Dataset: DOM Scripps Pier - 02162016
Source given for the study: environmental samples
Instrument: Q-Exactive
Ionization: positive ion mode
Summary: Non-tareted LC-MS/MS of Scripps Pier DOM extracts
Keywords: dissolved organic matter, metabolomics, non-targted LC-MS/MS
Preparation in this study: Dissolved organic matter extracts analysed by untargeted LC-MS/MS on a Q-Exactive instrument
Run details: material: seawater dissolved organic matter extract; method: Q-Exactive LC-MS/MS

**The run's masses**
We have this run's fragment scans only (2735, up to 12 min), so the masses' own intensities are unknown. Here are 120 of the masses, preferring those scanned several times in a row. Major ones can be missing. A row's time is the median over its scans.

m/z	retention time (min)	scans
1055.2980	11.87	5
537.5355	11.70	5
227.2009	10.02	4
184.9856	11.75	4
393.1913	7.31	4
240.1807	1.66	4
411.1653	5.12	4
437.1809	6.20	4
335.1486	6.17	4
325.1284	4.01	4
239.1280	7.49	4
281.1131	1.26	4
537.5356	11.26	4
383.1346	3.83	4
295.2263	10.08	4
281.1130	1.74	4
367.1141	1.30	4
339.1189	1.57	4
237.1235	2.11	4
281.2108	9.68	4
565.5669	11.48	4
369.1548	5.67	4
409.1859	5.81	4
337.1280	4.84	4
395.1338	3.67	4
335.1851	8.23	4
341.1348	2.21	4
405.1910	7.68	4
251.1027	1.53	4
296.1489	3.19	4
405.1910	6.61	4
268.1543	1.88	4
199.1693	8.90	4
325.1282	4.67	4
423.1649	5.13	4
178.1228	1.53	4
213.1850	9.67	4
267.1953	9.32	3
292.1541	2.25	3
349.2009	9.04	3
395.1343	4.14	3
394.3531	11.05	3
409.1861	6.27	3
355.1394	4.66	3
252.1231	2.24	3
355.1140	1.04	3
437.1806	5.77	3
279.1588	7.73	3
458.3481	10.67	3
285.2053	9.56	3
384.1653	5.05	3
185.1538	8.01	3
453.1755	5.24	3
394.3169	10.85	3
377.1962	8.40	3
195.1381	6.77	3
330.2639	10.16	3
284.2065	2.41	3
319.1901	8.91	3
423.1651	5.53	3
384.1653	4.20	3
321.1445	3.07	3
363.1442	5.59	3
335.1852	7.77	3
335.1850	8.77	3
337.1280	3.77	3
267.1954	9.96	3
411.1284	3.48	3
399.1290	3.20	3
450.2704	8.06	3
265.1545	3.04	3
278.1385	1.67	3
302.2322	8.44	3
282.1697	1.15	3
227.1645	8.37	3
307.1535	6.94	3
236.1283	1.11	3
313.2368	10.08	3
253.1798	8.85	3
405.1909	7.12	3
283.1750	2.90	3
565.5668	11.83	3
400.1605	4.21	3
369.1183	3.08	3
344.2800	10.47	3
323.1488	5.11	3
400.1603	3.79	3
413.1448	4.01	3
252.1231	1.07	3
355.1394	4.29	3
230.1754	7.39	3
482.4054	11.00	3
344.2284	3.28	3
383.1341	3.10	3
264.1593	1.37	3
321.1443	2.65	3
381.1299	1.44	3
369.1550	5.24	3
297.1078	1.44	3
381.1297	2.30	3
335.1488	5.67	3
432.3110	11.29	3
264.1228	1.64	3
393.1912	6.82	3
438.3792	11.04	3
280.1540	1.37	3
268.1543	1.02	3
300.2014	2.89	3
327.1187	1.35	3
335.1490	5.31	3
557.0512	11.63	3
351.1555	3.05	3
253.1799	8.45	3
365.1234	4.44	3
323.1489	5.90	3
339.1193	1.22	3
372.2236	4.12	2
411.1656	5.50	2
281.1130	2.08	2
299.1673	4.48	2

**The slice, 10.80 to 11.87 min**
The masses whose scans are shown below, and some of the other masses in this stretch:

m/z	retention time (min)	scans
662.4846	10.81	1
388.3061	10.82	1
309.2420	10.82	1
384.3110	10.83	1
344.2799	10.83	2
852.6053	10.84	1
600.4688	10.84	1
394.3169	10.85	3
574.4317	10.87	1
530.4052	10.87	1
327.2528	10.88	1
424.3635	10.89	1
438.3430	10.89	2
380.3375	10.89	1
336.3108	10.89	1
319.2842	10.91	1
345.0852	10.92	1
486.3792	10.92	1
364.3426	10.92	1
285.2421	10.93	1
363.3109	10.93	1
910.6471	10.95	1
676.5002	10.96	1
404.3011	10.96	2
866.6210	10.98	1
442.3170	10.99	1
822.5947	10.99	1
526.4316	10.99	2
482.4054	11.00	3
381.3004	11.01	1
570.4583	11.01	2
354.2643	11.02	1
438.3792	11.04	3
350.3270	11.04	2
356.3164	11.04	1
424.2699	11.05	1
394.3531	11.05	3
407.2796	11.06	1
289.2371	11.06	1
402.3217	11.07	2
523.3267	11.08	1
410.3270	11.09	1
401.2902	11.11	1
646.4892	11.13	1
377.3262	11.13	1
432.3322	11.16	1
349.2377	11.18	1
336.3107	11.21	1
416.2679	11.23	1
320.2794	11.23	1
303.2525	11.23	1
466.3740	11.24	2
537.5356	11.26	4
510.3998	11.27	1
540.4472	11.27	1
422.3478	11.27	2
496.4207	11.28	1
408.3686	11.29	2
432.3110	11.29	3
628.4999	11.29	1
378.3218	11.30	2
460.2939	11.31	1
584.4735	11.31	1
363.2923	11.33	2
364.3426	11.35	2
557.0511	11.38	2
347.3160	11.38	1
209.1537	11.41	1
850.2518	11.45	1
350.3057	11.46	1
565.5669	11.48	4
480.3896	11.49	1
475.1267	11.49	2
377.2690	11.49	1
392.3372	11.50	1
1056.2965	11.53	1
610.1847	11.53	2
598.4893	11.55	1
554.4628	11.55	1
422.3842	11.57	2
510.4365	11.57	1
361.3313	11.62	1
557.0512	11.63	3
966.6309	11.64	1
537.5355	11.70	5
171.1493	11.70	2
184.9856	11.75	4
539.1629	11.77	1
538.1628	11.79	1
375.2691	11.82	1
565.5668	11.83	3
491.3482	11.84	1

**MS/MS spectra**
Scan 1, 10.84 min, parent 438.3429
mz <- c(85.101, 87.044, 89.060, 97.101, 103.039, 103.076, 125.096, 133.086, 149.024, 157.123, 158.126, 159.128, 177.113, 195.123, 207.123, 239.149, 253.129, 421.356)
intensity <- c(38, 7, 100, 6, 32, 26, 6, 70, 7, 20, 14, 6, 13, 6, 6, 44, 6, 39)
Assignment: C22H48NO7+; most likely C22H44O7 as [M+NH4]+. No structure assigned.
Assigned peaks: 253.129 C10H21O7+ | 239.149 C10H23O6+ | 207.123 C9H19O5+ | 195.123 C8H19O5+ | 177.113 C8H17O4+ | 157.123 C9H17O2+ | 133.086 C6H13O3+ | 125.096 C8H13O+ | 103.076 C5H11O2+ | 103.039 C4H7O3+ | 97.101 C7H13+ | 89.060 C4H9O2+ | 87.044 C4H7O2+ | 85.101 C6H13+

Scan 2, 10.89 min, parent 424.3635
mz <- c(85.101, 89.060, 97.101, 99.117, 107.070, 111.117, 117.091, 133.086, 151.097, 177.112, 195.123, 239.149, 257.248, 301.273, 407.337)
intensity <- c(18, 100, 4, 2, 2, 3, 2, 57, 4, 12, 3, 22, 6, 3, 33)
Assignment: Likely Laureth-5, CCCCCCCCCCCCOCCOCCOCCOCCOCCO or a close isomer (C22H46O6, [M+NH4]+). Likely class: Organooxygen compounds.
Assigned peaks: 407.337 C22H47O6+ (loss of NH3) | 239.149 C10H23O6+ | 151.097 C6H15O4+ | 85.101 C6H13+

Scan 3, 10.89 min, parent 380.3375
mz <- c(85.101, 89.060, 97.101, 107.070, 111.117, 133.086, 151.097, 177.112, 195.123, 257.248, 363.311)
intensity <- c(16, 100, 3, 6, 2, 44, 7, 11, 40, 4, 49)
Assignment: Likely 3,6,9,12-Tetraoxatetracosan-1-ol, CCCCCCCCCCCCOCCOCCOCCOCCO or a close isomer (C20H42O5, [M+NH4]+).
Assigned peaks: 363.311 C20H43O5+ (loss of NH3) | 195.123 C8H19O5+ | 151.097 C6H15O4+ | 107.070 C4H11O3+ | 85.101 C6H13+

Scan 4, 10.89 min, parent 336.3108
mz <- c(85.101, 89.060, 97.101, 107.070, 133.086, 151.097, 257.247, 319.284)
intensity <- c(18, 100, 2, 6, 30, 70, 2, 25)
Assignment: Likely Triethylene Glycol Monododecyl Ether, CCCCCCCCCCCCOCCOCCOCCO or a close isomer (C18H38O4, [M+NH4]+). Likely class: Organooxygen compounds.
Assigned peaks: 319.284 C18H39O4+ (loss of NH3) | 151.097 C6H15O4+ | 107.070 C4H11O3+ | 85.101 C6H13+

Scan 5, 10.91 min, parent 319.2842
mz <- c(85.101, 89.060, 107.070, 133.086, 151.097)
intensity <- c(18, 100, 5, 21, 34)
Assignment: Comes out with scan 4, and the two masses fit one molecule, C18H38O4, as [M+NH4]+ there and [M+H]+ here. Putatively Triethylene Glycol Monododecyl Ether (C18H38O4, [M+H]+): CCCCCCCCCCCCOCCOCCOCCO Branching and double-bond position are not determined by this spectrum.
Assigned peaks: 151.097 C6H15O4+ | 107.070 C4H11O3+ | 85.101 C6H13+

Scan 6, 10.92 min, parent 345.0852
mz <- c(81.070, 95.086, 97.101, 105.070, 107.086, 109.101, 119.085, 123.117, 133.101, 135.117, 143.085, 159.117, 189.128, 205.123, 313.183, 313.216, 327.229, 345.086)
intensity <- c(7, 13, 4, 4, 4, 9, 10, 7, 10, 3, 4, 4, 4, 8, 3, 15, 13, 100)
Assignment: Small ions: 143.085 C11H11+, 135.117 C10H15+, 133.101 C10H13+, 123.117 C9H15+, 119.085 C9H11+, 109.101 C8H13+, 107.086 C8H11+, 105.070 C8H9+, 97.101 C7H13+, 95.086 C7H11+, 81.070 C6H9+.

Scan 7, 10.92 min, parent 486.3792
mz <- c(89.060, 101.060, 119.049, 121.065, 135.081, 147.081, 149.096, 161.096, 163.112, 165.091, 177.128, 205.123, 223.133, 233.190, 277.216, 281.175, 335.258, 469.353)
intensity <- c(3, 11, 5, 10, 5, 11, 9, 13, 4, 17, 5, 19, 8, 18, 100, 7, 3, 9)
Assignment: Small ions: 149.096 C10H13O+, 135.081 C9H11O+, 121.065 C8H9O+, 101.060 C5H9O2+.

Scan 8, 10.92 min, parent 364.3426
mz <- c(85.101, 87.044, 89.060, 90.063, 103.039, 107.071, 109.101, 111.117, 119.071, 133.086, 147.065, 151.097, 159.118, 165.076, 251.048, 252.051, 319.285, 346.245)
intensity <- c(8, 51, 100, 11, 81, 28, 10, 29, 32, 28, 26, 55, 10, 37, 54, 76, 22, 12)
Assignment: Best ion formula, uncertain: C20H46NO4+.
Assigned peaks: 319.285 C18H39O4+ (loss of C2H7N) | 151.097 C6H15O4+ | 119.071 C5H11O3+ | 111.117 C8H15+ | 109.101 C8H13+ | 107.071 C4H11O3+ | 103.039 C4H7O3+ | 87.044 C4H7O2+ | 85.101 C6H13+
Possible structures for C20H42O4 [M+NH4]+ (probability): 0.38 2-[2-(2-tetradecoxyethoxy)ethoxy]ethanol, CCCCCCCCCCCCCCOCCOCCOCCO | 0.62 not listed

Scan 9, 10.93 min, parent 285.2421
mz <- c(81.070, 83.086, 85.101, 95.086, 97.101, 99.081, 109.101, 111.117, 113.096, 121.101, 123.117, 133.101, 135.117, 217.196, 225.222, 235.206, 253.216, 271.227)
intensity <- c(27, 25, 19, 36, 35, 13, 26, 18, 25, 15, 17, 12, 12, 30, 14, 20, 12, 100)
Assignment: The ion is C17H33O3+.
Assigned peaks: 271.227 C16H31O3+ (loss of CH2) | 253.216 C16H29O2+ (loss of CH4O) | 235.206 C16H27O+ | 225.222 C15H29O+ (loss of C2H4O2) | 217.196 C16H25+ | 135.117 C10H15+ | 133.101 C10H13+ | 123.117 C9H15+ | 121.101 C9H13+ | 113.096 C7H13O+ | 111.117 C8H15+ | 109.101 C8H13+ | 99.081 C6H11O+ | 97.101 C7H13+ | 95.086 C7H11+ | 85.101 C6H13+ | 83.086 C6H11+ | 81.070 C6H9+

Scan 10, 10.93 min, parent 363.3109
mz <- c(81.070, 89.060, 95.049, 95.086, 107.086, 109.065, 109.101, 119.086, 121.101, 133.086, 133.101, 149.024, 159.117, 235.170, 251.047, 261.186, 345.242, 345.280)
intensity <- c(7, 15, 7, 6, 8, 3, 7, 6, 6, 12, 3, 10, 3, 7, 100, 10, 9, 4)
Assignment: Comes out with scan 3, and together they fit one molecule, C20H42O5, as [M+NH4]+ there and [M+H]+ here. So this ion is probably C20H43O5+.

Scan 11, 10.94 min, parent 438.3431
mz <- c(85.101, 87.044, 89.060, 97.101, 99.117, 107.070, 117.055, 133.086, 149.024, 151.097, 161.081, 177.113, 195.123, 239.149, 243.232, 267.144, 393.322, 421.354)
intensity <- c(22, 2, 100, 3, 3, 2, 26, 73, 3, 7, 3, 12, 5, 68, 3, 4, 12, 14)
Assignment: Best ion formula, uncertain: C22H48NO7+.
Assigned peaks: 393.322 C21H45O6+ (loss of CH3NO) | 239.149 C10H23O6+ | 195.123 C8H19O5+ | 177.113 C8H17O4+ | 151.097 C6H15O4+ | 133.086 C6H13O3+ | 117.055 C5H9O3+ | 89.060 C4H9O2+ | 85.101 C6H13+

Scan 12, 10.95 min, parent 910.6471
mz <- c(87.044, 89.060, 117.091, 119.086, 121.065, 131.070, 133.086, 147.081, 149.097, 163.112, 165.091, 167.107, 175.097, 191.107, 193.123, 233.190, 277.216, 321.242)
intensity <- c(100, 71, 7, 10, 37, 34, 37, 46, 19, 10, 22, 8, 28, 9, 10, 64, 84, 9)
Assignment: Best ion formula, uncertain: C47H92NO15+.
Assigned peaks: 321.242 C20H33O3+ | 277.216 C18H29O2+ | 233.190 C16H25O+ | 193.123 C12H17O2+ | 191.107 C12H15O2+ | 175.097 C8H15O4+ | 167.107 C10H15O2+ | 165.091 C10H13O2+ | 163.112 C11H15O+ | 149.097 C10H13O+ | 147.081 C10H11O+ | 133.086 C6H13O3+ | 131.070 C6H11O3+ | 121.065 C8H9O+ | 119.086 C9H11+ | 117.091 C6H13O2+ | 89.060 C4H9O2+ | 87.044 C4H7O2+

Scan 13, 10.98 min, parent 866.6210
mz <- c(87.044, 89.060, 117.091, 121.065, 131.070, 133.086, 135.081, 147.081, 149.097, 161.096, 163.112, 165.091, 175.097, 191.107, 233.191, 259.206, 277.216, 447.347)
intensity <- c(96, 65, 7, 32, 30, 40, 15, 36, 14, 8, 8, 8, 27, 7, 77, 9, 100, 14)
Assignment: Best ion formula, uncertain: C45H88NO14+.
Assigned peaks: 447.347 C28H47O4+ | 277.216 C18H29O2+ | 259.206 C18H27O+ | 233.191 C16H25O+ | 191.107 C12H15O2+ | 175.097 C8H15O4+ | 165.091 C10H13O2+ | 163.112 C11H15O+ | 161.096 C11H13O+ | 149.097 C10H13O+ | 147.081 C10H11O+ | 135.081 C9H11O+ | 133.086 C6H13O3+ | 131.070 C6H11O3+ | 121.065 C8H9O+ | 117.091 C6H13O2+ | 89.060 C4H9O2+ | 87.044 C4H7O2+

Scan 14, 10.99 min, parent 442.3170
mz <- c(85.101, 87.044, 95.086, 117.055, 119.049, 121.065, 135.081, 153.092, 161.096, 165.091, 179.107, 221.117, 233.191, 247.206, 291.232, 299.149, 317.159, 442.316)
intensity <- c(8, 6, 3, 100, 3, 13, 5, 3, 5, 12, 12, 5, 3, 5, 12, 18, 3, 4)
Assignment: The ion is C24H44NO6+. Likely class: Phenol ethers.
Assigned peaks: 442.316 C24H44NO6+ precursor | 299.149 C15H23O6+ | 291.232 C19H31O2+ | 247.206 C17H27O+ | 221.117 C13H17O3+ | 179.107 C11H15O2+ | 165.091 C10H13O2+ | 161.096 C11H13O+ | 135.081 C9H11O+ | 121.065 C8H9O+ | 117.055 C5H9O3+ | 87.044 C4H7O2+ | 85.101 C6H13+

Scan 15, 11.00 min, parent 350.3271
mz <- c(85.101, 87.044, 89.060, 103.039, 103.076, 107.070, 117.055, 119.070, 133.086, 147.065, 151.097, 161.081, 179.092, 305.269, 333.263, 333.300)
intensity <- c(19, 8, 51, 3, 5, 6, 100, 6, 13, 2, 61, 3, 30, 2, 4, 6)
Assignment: C19H44NO4+; most likely C19H40O4 as [M+NH4]+. No structure assigned.
Assigned peaks: 333.300 C19H41O4+ (loss of NH3) | 151.097 C6H15O4+ | 119.070 C5H11O3+ | 117.055 C5H9O3+ | 107.070 C4H11O3+ | 103.076 C5H11O2+ | 87.044 C4H7O2+ | 85.101 C6H13+
Possible structures for C19H40O4 [M+NH4]+ (probability): 0.48 2-[2-(2-tridecoxyethoxy)ethoxy]ethanol, CCCCCCCCCCCCCOCCOCCOCCO | 0.52 not listed

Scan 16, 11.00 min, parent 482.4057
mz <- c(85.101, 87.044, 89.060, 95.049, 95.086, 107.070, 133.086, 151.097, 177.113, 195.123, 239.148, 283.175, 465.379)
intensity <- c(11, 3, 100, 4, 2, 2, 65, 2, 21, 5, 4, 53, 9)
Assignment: C25H56NO7+; most likely C25H52O7 as [M+NH4]+. No structure assigned.
Assigned peaks: 465.379 C25H53O7+ (loss of NH3) | 283.175 C12H27O7+ | 239.148 C10H23O6+ | 195.123 C8H19O5+ | 95.049 C6H7O+ | 85.101 C6H13+
Possible structures for C25H52O7 [M+NH4]+ (probability): 0.27 CCCCCCCCCCCCCOCCOCCOCCOCCOCCOCCO | 0.08 CCCCCCCCCCCC(C)OCCOCCOCCOCCOCCOCCO (in silico) | 0.65 not listed

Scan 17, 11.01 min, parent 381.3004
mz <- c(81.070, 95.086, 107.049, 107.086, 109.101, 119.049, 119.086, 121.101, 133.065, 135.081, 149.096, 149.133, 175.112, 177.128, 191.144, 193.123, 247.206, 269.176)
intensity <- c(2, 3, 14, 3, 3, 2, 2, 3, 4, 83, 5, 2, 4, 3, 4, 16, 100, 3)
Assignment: The ion is C23H41O4+.
Assigned peaks: 247.206 C17H27O+ | 193.123 C12H17O2+ | 149.096 C10H13O+ | 135.081 C9H11O+ | 133.065 C9H9O+ | 107.049 C7H7O+

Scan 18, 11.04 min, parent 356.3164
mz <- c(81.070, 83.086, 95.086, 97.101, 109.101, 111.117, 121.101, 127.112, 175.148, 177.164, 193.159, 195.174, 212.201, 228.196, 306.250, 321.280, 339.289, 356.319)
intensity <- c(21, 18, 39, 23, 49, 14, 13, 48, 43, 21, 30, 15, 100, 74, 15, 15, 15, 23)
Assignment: The ion is C21H42NO3+.
Assigned peaks: 356.319 C21H42NO3+ precursor | 339.289 C21H39O3+ (loss of NH3) | 321.280 C21H37O2+ (loss of H2O + NH3) | 228.196 C13H26NO2+ | 212.201 C13H26NO+ | 195.174 C13H23O+ | 193.159 C13H21O+ | 177.164 C13H21+ | 175.148 C13H19+ | 127.112 C8H15O+ | 121.101 C9H13+ | 111.117 C8H15+ | 109.101 C8H13+ | 97.101 C7H13+ | 95.086 C7H11+ | 83.086 C6H11+ | 81.070 C6H9+

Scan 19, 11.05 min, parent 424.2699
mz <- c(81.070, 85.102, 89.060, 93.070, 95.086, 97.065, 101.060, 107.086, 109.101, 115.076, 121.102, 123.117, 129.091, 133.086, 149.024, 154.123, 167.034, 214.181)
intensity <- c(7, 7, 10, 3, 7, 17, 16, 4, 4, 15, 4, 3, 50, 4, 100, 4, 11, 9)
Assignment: The ion is C23H38NO6+.
Assigned peaks: 214.181 C12H24NO2+ | 167.034 C8H7O4+ | 154.123 C9H16NO+ | 149.024 C8H5O3+ | 129.091 C7H13O2+ | 115.076 C6H11O2+ | 101.060 C5H9O2+ | 97.065 C6H9O+ | 95.086 C7H11+ | 85.102 C6H13+ | 81.070 C6H9+

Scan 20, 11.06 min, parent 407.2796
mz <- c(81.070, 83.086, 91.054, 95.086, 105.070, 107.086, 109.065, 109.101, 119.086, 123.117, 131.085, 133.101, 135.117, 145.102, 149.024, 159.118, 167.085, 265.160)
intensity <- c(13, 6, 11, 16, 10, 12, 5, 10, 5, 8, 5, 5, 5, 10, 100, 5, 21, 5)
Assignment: The ion is C24H39O5+.
Assigned peaks: 167.085 C13H11+ | 159.118 C12H15+ | 149.024 C8H5O3+ | 145.102 C11H13+ | 135.117 C10H15+ | 133.101 C10H13+ | 131.085 C10H11+ | 123.117 C9H15+ | 119.086 C9H11+ | 109.101 C8H13+ | 109.065 C7H9O+ | 107.086 C8H11+ | 105.070 C8H9+ | 95.086 C7H11+ | 91.054 C7H7+ | 83.086 C6H11+ | 81.070 C6H9+

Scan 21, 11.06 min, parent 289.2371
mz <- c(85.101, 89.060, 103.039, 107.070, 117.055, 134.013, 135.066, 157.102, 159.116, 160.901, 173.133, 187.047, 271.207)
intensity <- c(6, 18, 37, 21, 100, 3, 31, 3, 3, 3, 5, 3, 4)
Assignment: C16H33O4+; most likely C16H32O4 as [M+H]+. No structure assigned.
Assigned peaks: 173.133 C13H17+ | 135.066 C5H11O4+ | 117.055 C5H9O3+ | 107.070 C4H11O3+ | 103.039 C4H7O3+ | 85.101 C6H13+

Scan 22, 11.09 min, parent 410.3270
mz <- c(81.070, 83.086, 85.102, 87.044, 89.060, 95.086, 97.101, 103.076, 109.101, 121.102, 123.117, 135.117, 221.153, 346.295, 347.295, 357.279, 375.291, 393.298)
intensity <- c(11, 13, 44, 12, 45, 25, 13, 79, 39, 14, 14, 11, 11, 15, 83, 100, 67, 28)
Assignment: The ion is C24H44NO4+.
Assigned peaks: 375.291 C24H39O3+ (loss of H2O + NH3) | 357.279 C24H37O2+ (loss of 2 H2O + NH3) | 347.295 C23H39O2+ (loss of CH5NO2) | 346.295 C19H40NO4+ (loss of C5H4) | 221.153 C14H21O2+ | 135.117 C10H15+ | 123.117 C9H15+ | 121.102 C9H13+ | 109.101 C8H13+ | 103.076 C5H11O2+ | 97.101 C7H13+ | 95.086 C7H11+ | 87.044 C4H7O2+ | 85.102 C6H13+ | 83.086 C6H11+ | 81.070 C6H9+

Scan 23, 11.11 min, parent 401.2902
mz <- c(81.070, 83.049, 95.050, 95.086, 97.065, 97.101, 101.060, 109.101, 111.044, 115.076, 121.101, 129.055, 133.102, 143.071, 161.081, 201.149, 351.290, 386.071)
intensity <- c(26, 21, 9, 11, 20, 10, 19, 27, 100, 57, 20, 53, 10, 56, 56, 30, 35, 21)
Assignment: C22H41O6+; most likely C22H40O6 as [M+H]+. No structure assigned.
Assigned peaks: 201.149 C11H21O3+ | 161.081 C7H13O4+ | 143.071 C7H11O3+ | 133.102 C10H13+ | 129.055 C6H9O3+ | 121.101 C9H13+ | 115.076 C6H11O2+ | 111.044 C6H7O2+ | 109.101 C8H13+ | 101.060 C5H9O2+ | 97.101 C7H13+ | 97.065 C6H9O+ | 95.086 C7H11+ | 95.050 C6H7O+ | 83.049 C5H7O+ | 81.070 C6H9+

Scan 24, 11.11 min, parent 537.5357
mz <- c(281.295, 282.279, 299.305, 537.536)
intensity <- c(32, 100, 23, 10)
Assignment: Likely N-[2-(hexadecanoylamino)ethyl]hexadecanamide, CCCCCCCCCCCCCCCC(=O)NCCNC(=O)CCCCCCCCCCCCCCC or a close isomer (C34H68N2O2, [M+H]+).
Assigned peaks: 537.536 C34H69N2O2+ precursor | 299.305 C18H39N2O+ | 282.279 C18H36NO+ | 281.295 C18H37N2+

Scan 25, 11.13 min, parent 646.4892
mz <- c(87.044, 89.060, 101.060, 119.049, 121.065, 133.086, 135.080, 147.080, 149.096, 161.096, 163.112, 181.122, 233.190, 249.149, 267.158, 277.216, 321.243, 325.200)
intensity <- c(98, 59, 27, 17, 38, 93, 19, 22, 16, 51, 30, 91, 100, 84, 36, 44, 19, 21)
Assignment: C35H68NO9+; most likely C35H64O9 as [M+NH4]+. No structure assigned.
Assigned peaks: 325.200 C18H29O5+ | 321.243 C20H33O3+ | 277.216 C18H29O2+ | 267.158 C15H23O4+ | 249.149 C15H21O3+ | 233.190 C16H25O+ | 181.122 C11H17O2+ | 163.112 C11H15O+ | 161.096 C11H13O+ | 149.096 C10H13O+ | 147.080 C10H11O+ | 135.080 C9H11O+ | 121.065 C8H9O+ | 119.049 C8H7O+ | 101.060 C5H9O2+ | 87.044 C4H7O2+

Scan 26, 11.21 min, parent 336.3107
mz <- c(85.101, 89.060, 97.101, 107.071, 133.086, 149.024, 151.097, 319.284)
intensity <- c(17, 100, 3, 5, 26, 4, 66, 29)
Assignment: Likely Triethylene Glycol Monododecyl Ether, CCCCCCCCCCCCOCCOCCOCCO or a close isomer (C18H38O4, [M+NH4]+).
Assigned peaks: 319.284 C18H39O4+ (loss of NH3) | 151.097 C6H15O4+ | 107.071 C4H11O3+ | 85.101 C6H13+

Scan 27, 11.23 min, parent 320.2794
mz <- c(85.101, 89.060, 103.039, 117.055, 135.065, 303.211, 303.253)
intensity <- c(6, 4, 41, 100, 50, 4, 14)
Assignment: Tentatively methyl 2-(2-dodecoxyethoxy)acetate, CCCCCCCCCCCCOCCOCC(=O)OC or a related isomer (C17H34O4, [M+NH4]+).
Assigned peaks: 303.253 C17H35O4+ (loss of NH3) | 135.065 C5H11O4+ | 117.055 C5H9O3+ | 103.039 C4H7O3+ | 85.101 C6H13+
Possible structures for C17H34O4 [M+NH4]+ (probability): 0.42 methyl 2-(2-dodecoxyethoxy)acetate, CCCCCCCCCCCCOCCOCC(=O)OC | 0.58 not listed

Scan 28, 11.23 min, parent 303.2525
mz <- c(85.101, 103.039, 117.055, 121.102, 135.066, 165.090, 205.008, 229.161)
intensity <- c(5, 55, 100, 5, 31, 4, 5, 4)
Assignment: Comes out with scan 27, and together they fit one molecule, C17H34O4, as [M+NH4]+ there and [M+H]+ here. So this ion is probably C17H35O4+.
Assigned peaks: 135.066 C5H11O4+ | 121.102 C9H13+ | 117.055 C5H9O3+ | 103.039 C4H7O3+ | 85.101 C6H13+

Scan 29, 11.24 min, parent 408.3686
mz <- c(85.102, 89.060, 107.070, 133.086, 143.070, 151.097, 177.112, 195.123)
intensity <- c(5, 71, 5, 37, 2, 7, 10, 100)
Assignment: Tentatively 2-[2-[2-(2-tetradecoxyethoxy)ethoxy]ethoxy]ethanol, CCCCCCCCCCCCCCOCCOCCOCCOCCO or a related isomer (C22H46O5, [M+NH4]+). Likely class: Organooxygen compounds.
Assigned peaks: 195.123 C8H19O5+ | 151.097 C6H15O4+ | 107.070 C4H11O3+ | 85.102 C6H13+

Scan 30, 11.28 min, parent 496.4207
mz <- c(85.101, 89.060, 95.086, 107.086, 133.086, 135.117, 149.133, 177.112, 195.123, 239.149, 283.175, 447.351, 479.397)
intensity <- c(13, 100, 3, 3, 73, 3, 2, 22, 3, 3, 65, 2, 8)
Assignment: C26H58NO7+; most likely C26H54O7 as [M+NH4]+. No structure assigned. Likely class: Organooxygen compounds.
Assigned peaks: 479.397 C26H55O7+ (loss of NH3) | 283.175 C12H27O7+ | 85.101 C6H13+

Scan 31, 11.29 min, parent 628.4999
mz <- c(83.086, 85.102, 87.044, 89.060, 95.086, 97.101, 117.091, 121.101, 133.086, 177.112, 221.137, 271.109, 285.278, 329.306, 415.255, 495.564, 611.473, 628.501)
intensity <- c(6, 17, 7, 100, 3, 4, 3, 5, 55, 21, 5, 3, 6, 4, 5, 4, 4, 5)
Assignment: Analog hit: Polidocanol | CCCCCCCCCCCCOCCOCCOCCOCCOCCOCCOCCOCCOCCO | [M+NH4]+ | delta +28.0313 | +C2H4. That gives C32H66O10 ([M+NH4]+). Suggests C2H4 more (chain two carbons longer, or two methyls). The link is tentative.
Assigned peaks: 628.501 C32H70NO10+ precursor | 611.473 C32H67O10+ (loss of NH3) | 415.255 C18H39O10+ | 329.306 C20H41O3+ | 177.112 C8H17O4+ | 133.086 C6H13O3+ | 117.091 C6H13O2+ | 97.101 C7H13+ | 89.060 C4H9O2+ | 87.044 C4H7O2+ | 85.102 C6H13+ | 83.086 C6H11+

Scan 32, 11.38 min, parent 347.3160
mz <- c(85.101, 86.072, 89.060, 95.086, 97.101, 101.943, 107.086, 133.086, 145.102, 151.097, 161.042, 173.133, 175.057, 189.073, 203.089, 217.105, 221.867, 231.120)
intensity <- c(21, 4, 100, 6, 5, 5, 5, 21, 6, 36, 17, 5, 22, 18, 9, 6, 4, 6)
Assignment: C20H43O4+; most likely C20H42O4 as [M+H]+. No structure assigned. Likely class: Organooxygen compounds.
Assigned peaks: 151.097 C6H15O4+ | 107.086 C8H11+ | 97.101 C7H13+ | 95.086 C7H11+ | 85.101 C6H13+
Possible structures for C20H42O4 [M+H]+ (probability): 0.53 2-[2-(2-tetradecoxyethoxy)ethoxy]ethanol, CCCCCCCCCCCCCCOCCOCCOCCO | 0.47 not listed

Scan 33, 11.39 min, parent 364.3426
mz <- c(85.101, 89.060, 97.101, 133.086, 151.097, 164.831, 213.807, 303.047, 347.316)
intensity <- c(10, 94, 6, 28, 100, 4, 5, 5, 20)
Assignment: Elutes with scan 32, and together they fit one molecule, C20H42O4, as [M+H]+ there and [M+NH4]+ here. Tentatively 2-[2-(2-tetradecoxyethoxy)ethoxy]ethanol, CCCCCCCCCCCCCCOCCOCCOCCO or a related isomer (C20H42O4, [M+NH4]+). Likely class: Organooxygen compounds.
Assigned peaks: 347.316 C20H43O4+ (loss of NH3) | 151.097 C6H15O4+ | 97.101 C7H13+ | 85.101 C6H13+

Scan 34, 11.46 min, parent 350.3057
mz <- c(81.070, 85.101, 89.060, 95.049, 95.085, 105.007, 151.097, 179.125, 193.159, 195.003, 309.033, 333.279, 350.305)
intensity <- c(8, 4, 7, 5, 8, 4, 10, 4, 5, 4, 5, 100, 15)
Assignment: The ion is C22H40NO2+.
Assigned peaks: 350.305 C22H40NO2+ precursor | 333.279 C22H37O2+ (loss of NH3) | 193.159 C13H21O+ | 95.085 C7H11+ | 95.049 C6H7O+ | 85.101 C6H13+ | 81.070 C6H9+

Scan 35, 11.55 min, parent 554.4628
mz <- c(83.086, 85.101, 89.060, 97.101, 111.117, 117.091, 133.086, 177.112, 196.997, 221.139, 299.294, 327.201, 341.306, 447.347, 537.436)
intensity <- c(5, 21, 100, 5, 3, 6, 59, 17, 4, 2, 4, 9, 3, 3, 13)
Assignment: Level 3: related to the [M+NH4]+ ion of Polidocanol, CCCCCCCCCCCCOCCOCCOCCOCCOCCOCCOCCOCCOCCO, with -CH2O2 (-46.0055 Da). So [M+NH4]+ of C29H60O8. The link is tentative.
Assigned peaks: 537.436 C29H61O8+ (loss of NH3) | 327.201 C14H31O8+ | 117.091 C6H13O2+ | 111.117 C8H15+ | 97.101 C7H13+ | 85.101 C6H13+ | 83.086 C6H11+

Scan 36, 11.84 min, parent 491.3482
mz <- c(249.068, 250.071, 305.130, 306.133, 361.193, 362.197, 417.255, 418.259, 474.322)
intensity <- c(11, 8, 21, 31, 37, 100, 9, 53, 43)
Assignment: Best ion formula, uncertain: C29H49NO3P+. What was isolated is the M+1 isotope of that ion.

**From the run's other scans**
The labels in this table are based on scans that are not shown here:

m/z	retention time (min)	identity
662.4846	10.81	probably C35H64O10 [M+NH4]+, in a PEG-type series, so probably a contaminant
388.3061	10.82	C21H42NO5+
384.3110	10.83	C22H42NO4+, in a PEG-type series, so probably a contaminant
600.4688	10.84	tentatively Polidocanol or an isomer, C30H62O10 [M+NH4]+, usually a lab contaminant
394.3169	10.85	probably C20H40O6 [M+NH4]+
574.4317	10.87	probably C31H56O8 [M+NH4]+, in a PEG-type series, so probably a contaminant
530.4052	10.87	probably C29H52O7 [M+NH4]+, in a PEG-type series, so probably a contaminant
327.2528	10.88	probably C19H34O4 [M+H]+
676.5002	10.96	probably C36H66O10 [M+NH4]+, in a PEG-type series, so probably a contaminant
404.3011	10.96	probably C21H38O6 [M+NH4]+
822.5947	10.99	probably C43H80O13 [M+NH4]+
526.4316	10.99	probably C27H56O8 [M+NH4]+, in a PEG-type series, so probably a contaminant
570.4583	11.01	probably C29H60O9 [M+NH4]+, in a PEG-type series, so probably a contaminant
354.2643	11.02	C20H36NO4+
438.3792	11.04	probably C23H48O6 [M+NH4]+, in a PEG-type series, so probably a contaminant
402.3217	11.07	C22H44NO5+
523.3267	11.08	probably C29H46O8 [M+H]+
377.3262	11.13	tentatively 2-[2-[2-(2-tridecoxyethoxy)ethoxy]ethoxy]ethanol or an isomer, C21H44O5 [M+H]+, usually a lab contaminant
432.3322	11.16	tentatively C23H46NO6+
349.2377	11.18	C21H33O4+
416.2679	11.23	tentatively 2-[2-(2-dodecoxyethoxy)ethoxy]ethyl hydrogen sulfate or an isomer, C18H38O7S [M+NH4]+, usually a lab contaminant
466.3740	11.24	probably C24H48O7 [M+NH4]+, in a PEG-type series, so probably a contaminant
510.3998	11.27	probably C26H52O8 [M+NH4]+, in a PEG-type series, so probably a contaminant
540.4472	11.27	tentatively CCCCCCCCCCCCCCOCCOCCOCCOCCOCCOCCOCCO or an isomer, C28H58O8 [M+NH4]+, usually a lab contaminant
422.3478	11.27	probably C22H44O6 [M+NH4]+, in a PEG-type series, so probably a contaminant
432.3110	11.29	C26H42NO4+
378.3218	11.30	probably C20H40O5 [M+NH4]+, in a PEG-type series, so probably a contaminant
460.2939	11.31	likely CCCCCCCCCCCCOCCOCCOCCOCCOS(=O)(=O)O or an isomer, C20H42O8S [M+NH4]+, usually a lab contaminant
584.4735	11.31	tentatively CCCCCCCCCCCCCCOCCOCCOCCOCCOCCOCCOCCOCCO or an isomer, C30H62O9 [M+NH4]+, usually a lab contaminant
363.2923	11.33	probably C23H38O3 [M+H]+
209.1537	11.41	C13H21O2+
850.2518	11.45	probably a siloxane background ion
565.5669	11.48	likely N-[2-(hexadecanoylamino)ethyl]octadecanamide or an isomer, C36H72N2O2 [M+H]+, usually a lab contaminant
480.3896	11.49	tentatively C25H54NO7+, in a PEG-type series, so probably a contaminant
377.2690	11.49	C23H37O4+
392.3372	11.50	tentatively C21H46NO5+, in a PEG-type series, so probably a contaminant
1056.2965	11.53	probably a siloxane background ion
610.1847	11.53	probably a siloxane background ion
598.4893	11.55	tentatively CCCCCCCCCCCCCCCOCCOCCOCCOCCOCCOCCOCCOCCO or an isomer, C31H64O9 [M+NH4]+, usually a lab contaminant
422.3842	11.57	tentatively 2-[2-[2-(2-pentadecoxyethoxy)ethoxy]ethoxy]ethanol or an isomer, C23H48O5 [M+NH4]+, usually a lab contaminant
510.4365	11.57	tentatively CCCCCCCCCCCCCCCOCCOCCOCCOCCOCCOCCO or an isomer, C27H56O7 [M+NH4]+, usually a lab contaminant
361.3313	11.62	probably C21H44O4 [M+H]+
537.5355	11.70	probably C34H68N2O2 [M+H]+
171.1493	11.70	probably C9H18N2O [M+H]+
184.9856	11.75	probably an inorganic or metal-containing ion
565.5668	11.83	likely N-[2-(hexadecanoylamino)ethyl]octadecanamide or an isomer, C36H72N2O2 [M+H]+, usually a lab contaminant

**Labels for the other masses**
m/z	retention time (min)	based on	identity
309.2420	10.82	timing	probably [M+H-H2O]+ of the molecule that gives 327.2528 (C19H34O4)
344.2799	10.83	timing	probably [M+NH4]+ of the molecule that gives 327.2528 (C19H34O4)
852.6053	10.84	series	probably an ethoxylated polymer, in a series with steps of C2H4O
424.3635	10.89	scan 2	likely Laureth-5 or an isomer, C22H46O6 [M+NH4]+, usually a lab contaminant
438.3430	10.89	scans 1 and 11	probably C22H44O7 [M+NH4]+
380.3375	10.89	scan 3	likely 3,6,9,12-Tetraoxatetracosan-1-ol or an isomer, C20H42O5 [M+NH4]+, usually a lab contaminant
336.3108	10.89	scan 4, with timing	probably [M+NH4]+ of the molecule that gives 319.2842 (putatively Triethylene Glycol Monododecyl Ether or an isomer), usually a lab contaminant
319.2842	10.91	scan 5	putatively Triethylene Glycol Monododecyl Ether or an isomer, C18H38O4 [M+H]+, usually a lab contaminant
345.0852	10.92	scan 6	unknown
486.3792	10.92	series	probably an ethoxylated polymer, in a series with steps of C2H4O
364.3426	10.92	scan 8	tentatively C20H46NO4+, in a PEG-type series, so probably a contaminant
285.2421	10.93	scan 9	C17H33O3+
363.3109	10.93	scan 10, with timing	probably [M+H]+ of the molecule that gives 380.3375 (likely 3,6,9,12-Tetraoxatetracosan-1-ol or an isomer), usually a lab contaminant
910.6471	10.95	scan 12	tentatively C47H92NO15+
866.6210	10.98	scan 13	tentatively C45H88NO14+
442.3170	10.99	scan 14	C24H44NO6+
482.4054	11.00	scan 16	probably C25H52O7 [M+NH4]+, in a PEG-type series, so probably a contaminant
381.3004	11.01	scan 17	C23H41O4+
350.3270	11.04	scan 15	probably C19H40O4 [M+NH4]+, in a PEG-type series, so probably a contaminant
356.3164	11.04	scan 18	C21H42NO3+
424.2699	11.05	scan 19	C23H38NO6+
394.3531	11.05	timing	probably [M+NH4]+ of the molecule that gives 377.3262 (C21H44O5), usually a lab contaminant
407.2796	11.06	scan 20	C24H39O5+
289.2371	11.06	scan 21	probably C16H32O4 [M+H]+
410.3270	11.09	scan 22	C24H44NO4+
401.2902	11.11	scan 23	probably C22H40O6 [M+H]+
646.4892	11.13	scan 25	probably C35H64O9 [M+NH4]+
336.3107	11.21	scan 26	likely Triethylene Glycol Monododecyl Ether or an isomer, C18H38O4 [M+NH4]+, usually a lab contaminant
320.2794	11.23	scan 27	tentatively methyl 2-(2-dodecoxyethoxy)acetate or an isomer, C17H34O4 [M+NH4]+, usually a lab contaminant
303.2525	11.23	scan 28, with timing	probably [M+H]+ of the molecule that gives 320.2794 (tentatively methyl 2-(2-dodecoxyethoxy)acetate or an isomer), usually a lab contaminant
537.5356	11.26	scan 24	likely N-[2-(hexadecanoylamino)ethyl]hexadecanamide or an isomer, C34H68N2O2 [M+H]+, usually a lab contaminant
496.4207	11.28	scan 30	probably C26H54O7 [M+NH4]+, in a PEG-type series, so probably a contaminant
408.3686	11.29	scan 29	tentatively 2-[2-[2-(2-tetradecoxyethoxy)ethoxy]ethoxy]ethanol or an isomer, C22H46O5 [M+NH4]+, usually a lab contaminant
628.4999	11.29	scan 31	probably C32H66O10 [M+NH4]+, in a PEG-type series, so probably a contaminant
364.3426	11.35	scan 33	tentatively 2-[2-(2-tetradecoxyethoxy)ethoxy]ethanol or an isomer, C20H42O4 [M+NH4]+, usually a lab contaminant
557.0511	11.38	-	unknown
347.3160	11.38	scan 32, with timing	probably [M+H]+ of the molecule that gives 364.3426 (tentatively 2-[2-(2-tetradecoxyethoxy)ethoxy]ethanol or an isomer), usually a lab contaminant
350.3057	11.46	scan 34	C22H40NO2+
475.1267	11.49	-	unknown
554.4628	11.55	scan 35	probably C29H60O8 [M+NH4]+, in a PEG-type series, so probably a contaminant
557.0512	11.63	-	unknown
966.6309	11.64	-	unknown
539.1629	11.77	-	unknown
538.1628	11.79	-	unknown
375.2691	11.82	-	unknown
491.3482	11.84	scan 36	perhaps an isotope peak of C29H49NO3P+

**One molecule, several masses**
- At 10.88 min, 3 masses probably come from one molecule, C19H34O4: 327.2528 [M+H]+, 344.2799 [M+NH4]+ and 309.2420 [M+H-H2O]+.
- At 10.89 min, 2 masses probably come from one molecule, likely 3,6,9,12-Tetraoxatetracosan-1-ol or an isomer (C20H42O5), usually a lab contaminant: 380.3375 [M+NH4]+ and 363.3109 [M+H]+.
- At 10.91 min, 2 masses probably come from one molecule, putatively Triethylene Glycol Monododecyl Ether or an isomer (C18H38O4), usually a lab contaminant: 319.2842 [M+H]+ and 336.3108 [M+NH4]+.
- At 11.13 min, 2 masses probably come from one molecule, tentatively 2-[2-[2-(2-tridecoxyethoxy)ethoxy]ethoxy]ethanol or an isomer (C21H44O5), usually a lab contaminant: 377.3262 [M+H]+ and 394.3531 [M+NH4]+.
- At 11.23 min, 2 masses probably come from one molecule, tentatively methyl 2-(2-dodecoxyethoxy)acetate or an isomer (C17H34O4), usually a lab contaminant: 320.2794 [M+NH4]+ and 303.2525 [M+H]+.
- At 11.35 min, 2 masses probably come from one molecule, tentatively 2-[2-(2-tetradecoxyethoxy)ethoxy]ethanol or an isomer (C20H42O4), usually a lab contaminant: 364.3426 [M+NH4]+ and 347.3160 [M+H]+.